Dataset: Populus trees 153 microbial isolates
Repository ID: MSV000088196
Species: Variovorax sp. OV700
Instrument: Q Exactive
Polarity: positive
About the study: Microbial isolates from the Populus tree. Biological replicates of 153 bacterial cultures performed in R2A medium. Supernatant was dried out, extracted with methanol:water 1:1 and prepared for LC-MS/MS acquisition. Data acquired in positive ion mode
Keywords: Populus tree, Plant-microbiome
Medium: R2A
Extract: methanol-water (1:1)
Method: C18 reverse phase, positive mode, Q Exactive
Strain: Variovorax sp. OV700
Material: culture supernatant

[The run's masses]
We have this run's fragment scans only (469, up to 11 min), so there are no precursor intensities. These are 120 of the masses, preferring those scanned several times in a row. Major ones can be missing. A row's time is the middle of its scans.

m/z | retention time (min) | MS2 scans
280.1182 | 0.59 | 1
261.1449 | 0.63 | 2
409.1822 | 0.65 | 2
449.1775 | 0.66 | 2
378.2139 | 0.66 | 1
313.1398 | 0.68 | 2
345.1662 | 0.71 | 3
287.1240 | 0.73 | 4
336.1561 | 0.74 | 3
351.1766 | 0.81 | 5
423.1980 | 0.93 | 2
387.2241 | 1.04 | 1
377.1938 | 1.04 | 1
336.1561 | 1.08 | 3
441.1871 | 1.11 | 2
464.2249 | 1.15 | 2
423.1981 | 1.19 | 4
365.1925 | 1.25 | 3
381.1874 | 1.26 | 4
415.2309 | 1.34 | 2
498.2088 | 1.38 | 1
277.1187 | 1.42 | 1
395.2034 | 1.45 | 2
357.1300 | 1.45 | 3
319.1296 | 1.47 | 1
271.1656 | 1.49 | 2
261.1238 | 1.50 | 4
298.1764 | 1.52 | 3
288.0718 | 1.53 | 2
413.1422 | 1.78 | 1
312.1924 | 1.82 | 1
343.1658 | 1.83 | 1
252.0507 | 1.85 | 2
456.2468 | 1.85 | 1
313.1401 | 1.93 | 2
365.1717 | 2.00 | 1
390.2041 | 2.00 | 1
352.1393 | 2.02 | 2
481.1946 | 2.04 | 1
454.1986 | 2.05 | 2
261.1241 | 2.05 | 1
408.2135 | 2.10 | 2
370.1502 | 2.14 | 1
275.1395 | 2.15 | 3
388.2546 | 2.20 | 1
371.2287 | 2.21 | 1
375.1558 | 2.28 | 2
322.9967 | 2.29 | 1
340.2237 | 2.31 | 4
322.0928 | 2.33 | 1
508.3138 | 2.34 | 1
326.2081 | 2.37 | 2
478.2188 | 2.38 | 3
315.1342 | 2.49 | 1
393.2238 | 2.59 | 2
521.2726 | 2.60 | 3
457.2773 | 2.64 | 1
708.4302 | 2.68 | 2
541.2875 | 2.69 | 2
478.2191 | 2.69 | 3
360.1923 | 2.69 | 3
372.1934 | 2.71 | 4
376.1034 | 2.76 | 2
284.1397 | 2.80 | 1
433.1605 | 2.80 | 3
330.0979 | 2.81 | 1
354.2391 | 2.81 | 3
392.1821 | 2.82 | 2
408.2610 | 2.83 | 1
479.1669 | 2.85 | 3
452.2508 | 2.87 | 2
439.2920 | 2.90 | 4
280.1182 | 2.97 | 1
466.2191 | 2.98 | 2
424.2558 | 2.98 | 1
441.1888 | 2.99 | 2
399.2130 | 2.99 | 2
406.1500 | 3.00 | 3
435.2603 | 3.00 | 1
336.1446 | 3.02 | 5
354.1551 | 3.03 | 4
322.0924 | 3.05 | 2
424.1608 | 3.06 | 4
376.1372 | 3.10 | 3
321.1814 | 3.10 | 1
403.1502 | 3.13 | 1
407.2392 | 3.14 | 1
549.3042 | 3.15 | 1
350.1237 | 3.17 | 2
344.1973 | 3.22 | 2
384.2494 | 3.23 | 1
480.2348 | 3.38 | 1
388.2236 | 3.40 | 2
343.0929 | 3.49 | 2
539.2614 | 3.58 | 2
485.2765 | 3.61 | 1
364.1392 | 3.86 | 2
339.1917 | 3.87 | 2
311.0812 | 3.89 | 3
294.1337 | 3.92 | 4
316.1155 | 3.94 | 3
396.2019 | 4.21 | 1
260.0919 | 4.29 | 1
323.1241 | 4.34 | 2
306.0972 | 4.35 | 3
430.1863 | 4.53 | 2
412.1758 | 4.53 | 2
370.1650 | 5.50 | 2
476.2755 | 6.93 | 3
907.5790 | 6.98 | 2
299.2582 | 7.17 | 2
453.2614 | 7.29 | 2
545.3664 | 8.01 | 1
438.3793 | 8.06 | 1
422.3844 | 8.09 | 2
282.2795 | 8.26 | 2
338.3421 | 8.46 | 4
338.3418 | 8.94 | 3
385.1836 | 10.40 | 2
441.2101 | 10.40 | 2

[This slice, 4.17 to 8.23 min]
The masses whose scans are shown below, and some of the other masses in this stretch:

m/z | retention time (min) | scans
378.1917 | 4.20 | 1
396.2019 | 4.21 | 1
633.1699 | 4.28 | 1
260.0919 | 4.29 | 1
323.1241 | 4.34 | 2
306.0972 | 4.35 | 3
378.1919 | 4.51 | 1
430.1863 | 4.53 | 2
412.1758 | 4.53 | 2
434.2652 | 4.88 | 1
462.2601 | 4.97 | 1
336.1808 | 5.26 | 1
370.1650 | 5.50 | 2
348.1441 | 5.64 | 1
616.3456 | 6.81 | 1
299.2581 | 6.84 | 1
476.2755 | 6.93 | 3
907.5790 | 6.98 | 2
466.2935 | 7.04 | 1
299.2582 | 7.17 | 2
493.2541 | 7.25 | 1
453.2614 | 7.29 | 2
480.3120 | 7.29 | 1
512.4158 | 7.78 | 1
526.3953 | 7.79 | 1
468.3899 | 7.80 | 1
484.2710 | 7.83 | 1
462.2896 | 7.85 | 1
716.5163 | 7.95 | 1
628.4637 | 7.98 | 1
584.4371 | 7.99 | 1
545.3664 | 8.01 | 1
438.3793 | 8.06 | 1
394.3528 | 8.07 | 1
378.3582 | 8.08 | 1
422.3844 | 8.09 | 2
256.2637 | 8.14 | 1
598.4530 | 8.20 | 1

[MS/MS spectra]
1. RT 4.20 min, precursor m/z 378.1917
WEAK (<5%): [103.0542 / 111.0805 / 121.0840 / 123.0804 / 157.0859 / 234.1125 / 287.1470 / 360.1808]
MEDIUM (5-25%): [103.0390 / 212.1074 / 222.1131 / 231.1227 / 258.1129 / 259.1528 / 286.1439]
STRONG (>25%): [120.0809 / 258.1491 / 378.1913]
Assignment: Ion formula C20H28NO6+; adduct and structure open. Class: Carboxylic acids and derivatives.
Assigned peaks:
  m/z 378.1913 precursor
  m/z 360.1808 C20H26NO5+
  m/z 286.1439 C17H20NO3+
  m/z 258.1491 C16H20NO2+
  m/z 258.1129 C15H16NO3+
  m/z 234.1125 C13H16NO3+
  m/z 231.1227 C11H19O5+
  m/z 222.1131 C12H16NO3+
  m/z 212.1074 C14H14NO+
  m/z 103.0390 C4H7O3+

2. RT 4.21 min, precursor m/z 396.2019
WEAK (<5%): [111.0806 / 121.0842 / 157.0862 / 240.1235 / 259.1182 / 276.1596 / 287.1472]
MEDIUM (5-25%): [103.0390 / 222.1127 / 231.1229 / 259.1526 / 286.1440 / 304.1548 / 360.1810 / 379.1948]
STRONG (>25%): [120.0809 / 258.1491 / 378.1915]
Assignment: C20H30NO7+; most likely C20H29NO7 as [M+H]+. No structure assigned. Class: Carboxylic acids and derivatives.
Assigned peaks:
  m/z 378.1915 C20H28NO6+
  m/z 360.1810 C20H26NO5+
  m/z 304.1548 C17H22NO4+
  m/z 286.1440 C17H20NO3+
  m/z 258.1491 C16H20NO2+
  m/z 231.1229 C11H19O5+
  m/z 222.1127 C12H16NO3+
  m/z 157.0862 C8H13O3+
  m/z 103.0390 C4H7O3+

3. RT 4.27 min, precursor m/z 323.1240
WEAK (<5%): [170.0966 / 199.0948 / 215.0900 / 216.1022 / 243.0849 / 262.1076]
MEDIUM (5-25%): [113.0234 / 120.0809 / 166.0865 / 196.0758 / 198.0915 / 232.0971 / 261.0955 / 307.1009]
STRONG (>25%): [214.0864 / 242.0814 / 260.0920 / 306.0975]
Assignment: Ion formula C15H19N2O6+; adduct and structure open. Class: Carboxylic acids and derivatives.
Assigned peaks:
  m/z 306.0975 C15H16NO6+
  m/z 260.0920 C14H14NO4+
  m/z 242.0814 C14H12NO3+
  m/z 232.0971 C13H14NO3+
  m/z 214.0864 C13H12NO2+
  m/z 198.0915 C13H12NO+
  m/z 196.0758 C13H10NO+
  m/z 170.0966 C12H12N+
  m/z 166.0865 C9H12NO2+
  m/z 113.0234 C5H5O3+

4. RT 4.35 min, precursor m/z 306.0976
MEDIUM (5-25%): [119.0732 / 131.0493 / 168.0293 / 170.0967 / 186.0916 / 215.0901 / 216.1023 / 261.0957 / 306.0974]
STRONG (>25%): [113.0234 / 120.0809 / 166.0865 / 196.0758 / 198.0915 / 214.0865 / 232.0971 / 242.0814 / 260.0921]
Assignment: Ion formula C15H16NO6+; adduct and structure open. Class: Carboxylic acids and derivatives.
Assigned peaks:
  m/z 306.0974 precursor
  m/z 260.0921 C14H14NO4+
  m/z 242.0814 C14H12NO3+
  m/z 232.0971 C13H14NO3+
  m/z 216.1023 C13H14NO2+
  m/z 214.0865 C13H12NO2+
  m/z 198.0915 C13H12NO+
  m/z 196.0758 C13H10NO+
  m/z 186.0916 C12H12NO+
  m/z 170.0967 C12H12N+
  m/z 168.0293 C7H6NO4+
  m/z 166.0865 C9H12NO2+
  m/z 131.0493 C9H7O+
  m/z 113.0234 C5H5O3+

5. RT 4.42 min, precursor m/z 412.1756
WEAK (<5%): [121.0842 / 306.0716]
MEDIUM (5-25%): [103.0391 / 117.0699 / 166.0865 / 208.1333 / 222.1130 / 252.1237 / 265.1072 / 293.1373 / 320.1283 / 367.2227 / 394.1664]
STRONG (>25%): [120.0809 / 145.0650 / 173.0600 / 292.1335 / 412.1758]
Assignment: Ion formula C23H26NO6+; adduct and structure open.
Assigned peaks:
  m/z 412.1758 precursor
  m/z 394.1664 C23H24NO5+
  m/z 320.1283 C20H18NO3+
  m/z 292.1335 C19H18NO2+
  m/z 265.1072 C14H17O5+
  m/z 252.1237 C13H18NO4+
  m/z 222.1130 C12H16NO3+
  m/z 208.1333 C12H18NO2+
  m/z 173.0600 C11H9O2+
  m/z 166.0865 C9H12NO2+
  m/z 145.0650 C10H9O+
  m/z 117.0699 C9H9+
  m/z 103.0391 C4H7O3+

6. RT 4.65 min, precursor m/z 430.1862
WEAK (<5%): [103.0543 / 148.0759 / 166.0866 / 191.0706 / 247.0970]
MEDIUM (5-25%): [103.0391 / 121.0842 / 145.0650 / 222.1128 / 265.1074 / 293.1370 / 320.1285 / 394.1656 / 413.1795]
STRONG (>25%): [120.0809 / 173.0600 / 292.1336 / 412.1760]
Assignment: C23H28NO7+; most likely C23H27NO7 as [M+H]+. No structure assigned. Class: Carboxylic acids and derivatives.
Assigned peaks:
  m/z 412.1760 C23H26NO6+
  m/z 394.1656 C23H24NO5+
  m/z 320.1285 C20H18NO3+
  m/z 292.1336 C19H18NO2+
  m/z 265.1074 C14H17O5+
  m/z 222.1128 C12H16NO3+
  m/z 173.0600 C11H9O2+
  m/z 145.0650 C10H9O+
  m/z 103.0543 C8H7+
  m/z 103.0391 C4H7O3+

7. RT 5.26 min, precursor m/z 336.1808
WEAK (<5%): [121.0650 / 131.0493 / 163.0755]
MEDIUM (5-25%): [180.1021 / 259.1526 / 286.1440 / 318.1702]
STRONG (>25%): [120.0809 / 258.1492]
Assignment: C18H26NO5+; most likely C18H25NO5 as [M+H]+. No structure assigned. Class: Carboxylic acids and derivatives.
Chance of each structure for C18H25NO5 [M+H]+:
  14% COC(=O)C(Cc1ccccc1)NC(=O)C(CC(=O)O)CC(C)C (in silico)
  86% none of these
Assigned peaks:
  m/z 318.1702 C18H24NO4+
  m/z 286.1440 C17H20NO3+
  m/z 258.1492 C16H20NO2+
  m/z 180.1021 C10H14NO2+

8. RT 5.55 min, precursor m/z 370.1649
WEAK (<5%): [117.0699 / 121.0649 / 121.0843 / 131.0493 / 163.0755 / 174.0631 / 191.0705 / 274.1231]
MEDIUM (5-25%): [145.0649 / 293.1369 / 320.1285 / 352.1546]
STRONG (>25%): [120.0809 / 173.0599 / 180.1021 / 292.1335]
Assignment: Ion formula C21H24NO5+; adduct and structure open. Class: Carboxylic acids and derivatives.
Assigned peaks:
  m/z 352.1546 C21H22NO4+
  m/z 320.1285 C20H18NO3+
  m/z 292.1335 C19H18NO2+
  m/z 180.1021 C10H14NO2+
  m/z 173.0599 C11H9O2+
  m/z 145.0649 C10H9O+

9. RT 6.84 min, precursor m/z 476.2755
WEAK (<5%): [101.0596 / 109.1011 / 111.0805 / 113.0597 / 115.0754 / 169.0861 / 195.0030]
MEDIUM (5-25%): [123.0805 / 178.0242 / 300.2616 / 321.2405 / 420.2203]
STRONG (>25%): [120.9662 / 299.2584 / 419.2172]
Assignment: C21H44NNaO7P+; most likely C21H44NO7P as [M+Na]+. No structure assigned. Class: Glycerophospholipids.
Chance of each structure for C21H44NO7P [M+Na]+:
  29% CCC(C)CCCCCCCCCCC(=O)OCC(O)COP(=O)(O)OCCNC
  13% CCCCCCCCCCCCCCC(=O)OCC(O)COP(=O)(O)OCCNC (in silico)
  58% none of these
Assigned peaks:
  m/z 419.2172 C18H37NaO7P+
  m/z 321.2405 C18H34NaO3+
  m/z 299.2584 C18H35O3+
  m/z 178.0242 C3H10NNaO4P+
  m/z 123.0805 C8H11O+
  m/z 113.0597 C6H9O2+

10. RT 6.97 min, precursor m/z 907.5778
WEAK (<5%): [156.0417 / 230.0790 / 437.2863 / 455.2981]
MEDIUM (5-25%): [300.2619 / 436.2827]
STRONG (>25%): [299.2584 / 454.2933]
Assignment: Comes out with scan 9, and the two masses fit one molecule, C21H44NO7P, as [M+Na]+ there and [2M+H]+ here. The ion is then C42H89N2O14P2+.
Chance of each structure for C21H44NO7P [2M+H]+:
  17% CCCCCCCCCCCCCCC(=O)OCC(O)COP(=O)(O)OCCNC (in silico)
  14% CCC(C)CCCCCCCCCCC(=O)OCC(O)COP(=O)(O)OCCNC
  69% none of these
Assigned peaks:
  m/z 454.2933 C21H45NO7P+
  m/z 436.2827 C21H43NO6P+
  m/z 299.2584 C18H35O3+

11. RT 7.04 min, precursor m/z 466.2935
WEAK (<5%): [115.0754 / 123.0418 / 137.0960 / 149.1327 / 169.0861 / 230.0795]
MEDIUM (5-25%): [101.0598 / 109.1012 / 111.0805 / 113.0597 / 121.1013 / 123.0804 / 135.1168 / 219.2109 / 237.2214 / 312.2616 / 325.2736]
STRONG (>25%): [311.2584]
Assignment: Ion formula C22H45NO7P+; adduct and structure open. Class: Glycerophospholipids.
Assigned peaks:
  m/z 325.2736 C20H37O3+
  m/z 311.2584 C19H35O3+
  m/z 237.2214 C16H29O+
  m/z 230.0795 C6H17NO6P+
  m/z 219.2109 C16H27+
  m/z 137.0960 C9H13O+
  m/z 135.1168 C10H15+
  m/z 123.0804 C8H11O+
  m/z 121.1013 C9H13+
  m/z 115.0754 C6H11O2+
  m/z 113.0597 C6H9O2+
  m/z 111.0805 C7H11O+
  m/z 109.1012 C8H13+
  m/z 101.0598 C5H9O2+

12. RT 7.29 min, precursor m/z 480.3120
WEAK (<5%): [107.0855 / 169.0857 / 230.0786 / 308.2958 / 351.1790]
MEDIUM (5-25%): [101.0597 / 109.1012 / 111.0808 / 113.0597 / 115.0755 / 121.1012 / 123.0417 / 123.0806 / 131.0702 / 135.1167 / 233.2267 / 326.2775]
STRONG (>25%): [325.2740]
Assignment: Ranked ion formulas (unconfirmed): C30H42NO4+ 0.36. Small ions: 135.1167 C10H15+, 131.0702 C6H11O3+, 123.0806 C8H11O+, 121.1012 C9H13+, 115.0755 C6H11O2+, 113.0597 C6H9O2+, 111.0808 C7H11O+, 109.1012 C8H13+, 101.0597 C5H9O2+.

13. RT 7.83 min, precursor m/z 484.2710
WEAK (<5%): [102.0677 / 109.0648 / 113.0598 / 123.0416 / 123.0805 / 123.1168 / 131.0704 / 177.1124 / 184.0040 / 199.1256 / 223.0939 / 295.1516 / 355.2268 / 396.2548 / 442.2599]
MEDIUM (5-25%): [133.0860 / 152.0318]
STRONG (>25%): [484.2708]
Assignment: Losses from the precursor: C2H2O to 442.2599. Small ions: 133.0860 C6H13O3+, 131.0704 C6H11O3+, 123.1168 C9H15+, 123.0805 C8H11O+, 113.0598 C6H9O2+, 109.0648 C7H9O+. Often a marker: 133.0860 (polyethylene glycol unit); isomers are possible.

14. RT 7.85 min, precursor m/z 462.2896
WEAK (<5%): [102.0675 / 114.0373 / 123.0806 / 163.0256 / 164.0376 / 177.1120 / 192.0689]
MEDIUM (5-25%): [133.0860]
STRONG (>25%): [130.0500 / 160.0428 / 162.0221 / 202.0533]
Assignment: Ranked ion formulas (unconfirmed): C23H44NO6S+ 0.36. Small ions: 133.0860 C6H13O3+, 130.0500 C5H8NO3+.

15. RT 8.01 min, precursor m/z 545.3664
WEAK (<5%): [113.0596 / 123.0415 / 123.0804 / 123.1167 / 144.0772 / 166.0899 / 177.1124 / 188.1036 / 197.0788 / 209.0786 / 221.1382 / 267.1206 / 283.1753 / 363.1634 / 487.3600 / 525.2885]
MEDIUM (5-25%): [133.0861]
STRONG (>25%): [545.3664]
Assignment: C27H54NaO9+; most likely C27H54O9 as [M+Na]+. No structure assigned. Class: Carboxylic acids and derivatives. This ion alone may not settle the call.
Assigned peaks:
  m/z 545.3664 precursor
  m/z 487.3600 C25H52NaO7+
  m/z 363.1634 C14H28NaO9+
  m/z 283.1753 C12H27O7+
  m/z 221.1382 C10H21O5+
  m/z 197.0788 C8H14NaO4+
  m/z 177.1124 C8H17O4+
  m/z 133.0861 C6H13O3+
  m/z 123.1167 C9H15+
  m/z 123.0804 C8H11O+
  m/z 123.0415 C5H8NaO2+
  m/z 113.0596 C6H9O2+

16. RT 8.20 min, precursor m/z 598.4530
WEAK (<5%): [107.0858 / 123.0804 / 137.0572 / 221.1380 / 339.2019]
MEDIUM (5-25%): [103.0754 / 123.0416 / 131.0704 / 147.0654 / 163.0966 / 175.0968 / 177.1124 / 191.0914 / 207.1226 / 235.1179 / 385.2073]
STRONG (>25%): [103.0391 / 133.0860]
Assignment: C30H64NO10+; most likely C30H60O10 as [M+NH4]+. No structure assigned.
Chance of each structure for C30H60O10 [M+NH4]+:
  13% CCCCCCCCCCCCCCOCCOCCOCCOCCOCCOCCOCCOCC(=O)O
  6% CCCCCCCCCCCCCCOC(=O)COCCOCCOCCOCCOCCOCCOCCO (in silico)
  5% CCCCCCCCCCOCCOCCOCCOCCOCCOCCOCCOCC(=O)OC(C)(C)C
  76% none of these
Assigned peaks:
  m/z 385.2073 C16H33O10+
  m/z 339.2019 C15H31O8+
  m/z 235.1179 C10H19O6+
  m/z 207.1226 C9H19O5+
  m/z 191.0914 C8H15O5+
  m/z 177.1124 C8H17O4+
  m/z 175.0968 C8H15O4+
  m/z 163.0966 C7H15O4+
  m/z 147.0654 C6H11O4+
  m/z 133.0860 C6H13O3+
  m/z 131.0704 C6H11O3+
  m/z 123.0804 C8H11O+
  m/z 103.0754 C5H11O2+
  m/z 103.0391 C4H7O3+

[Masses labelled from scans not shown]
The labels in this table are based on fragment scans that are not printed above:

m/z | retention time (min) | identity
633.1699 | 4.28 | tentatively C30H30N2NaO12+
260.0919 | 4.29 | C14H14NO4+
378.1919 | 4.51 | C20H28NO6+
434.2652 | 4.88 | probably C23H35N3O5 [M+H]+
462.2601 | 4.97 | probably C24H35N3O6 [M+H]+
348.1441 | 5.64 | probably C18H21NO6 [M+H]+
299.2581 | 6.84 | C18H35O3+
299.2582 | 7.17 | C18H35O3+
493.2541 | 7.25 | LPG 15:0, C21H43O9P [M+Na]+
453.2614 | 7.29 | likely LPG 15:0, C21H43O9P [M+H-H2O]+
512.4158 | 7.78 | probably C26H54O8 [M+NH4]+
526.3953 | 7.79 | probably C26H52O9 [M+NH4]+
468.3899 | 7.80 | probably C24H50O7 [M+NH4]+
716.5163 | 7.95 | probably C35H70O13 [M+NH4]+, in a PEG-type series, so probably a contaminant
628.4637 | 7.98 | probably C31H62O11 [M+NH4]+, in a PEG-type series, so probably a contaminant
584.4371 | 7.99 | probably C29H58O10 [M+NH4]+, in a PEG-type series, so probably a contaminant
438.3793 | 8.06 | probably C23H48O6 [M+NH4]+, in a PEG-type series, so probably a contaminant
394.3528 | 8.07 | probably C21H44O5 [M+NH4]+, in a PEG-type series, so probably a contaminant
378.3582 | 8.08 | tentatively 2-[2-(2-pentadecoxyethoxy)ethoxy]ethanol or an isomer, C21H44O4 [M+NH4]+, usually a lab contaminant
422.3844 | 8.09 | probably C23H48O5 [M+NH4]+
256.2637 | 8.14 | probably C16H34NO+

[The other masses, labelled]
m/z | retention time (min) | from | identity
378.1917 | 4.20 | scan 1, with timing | probably [M+H-H2O]+ of the molecule that gives 396.2019 (C20H29NO7)
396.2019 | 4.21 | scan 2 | probably C20H29NO7 [M+H]+
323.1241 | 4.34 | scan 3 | C15H19N2O6+
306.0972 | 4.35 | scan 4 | C15H16NO6+
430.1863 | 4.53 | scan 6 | probably C23H27NO7 [M+H]+
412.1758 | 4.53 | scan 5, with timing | probably [M+H-H2O]+ of the molecule that gives 430.1863 (C23H27NO7)
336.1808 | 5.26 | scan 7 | probably C18H25NO5 [M+H]+
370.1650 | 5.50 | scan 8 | C21H24NO5+
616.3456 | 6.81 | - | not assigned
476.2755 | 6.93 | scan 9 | probably C21H44NO7P [M+Na]+
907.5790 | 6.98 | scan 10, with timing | probably [2M+H]+ of the molecule that gives 476.2755 (C21H44NO7P)
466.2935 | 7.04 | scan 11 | C22H45NO7P+
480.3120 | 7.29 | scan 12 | not assigned
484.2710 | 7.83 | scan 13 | not assigned
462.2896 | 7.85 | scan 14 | not assigned
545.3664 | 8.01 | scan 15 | probably C27H54O9 [M+Na]+
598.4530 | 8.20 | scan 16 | probably C30H60O10 [M+NH4]+

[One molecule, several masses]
- At 4.21 min, 2 masses probably come from one molecule, C20H29NO7: 396.2019 [M+H]+ and 378.1917 [M+H-H2O]+.
- At 4.53 min, 2 masses probably come from one molecule, C23H27NO7: 430.1863 [M+H]+ and 412.1758 [M+H-H2O]+.
- At 6.93 min, 2 masses probably come from one molecule, C21H44NO7P: 476.2755 [M+Na]+ and 907.5790 [2M+H]+.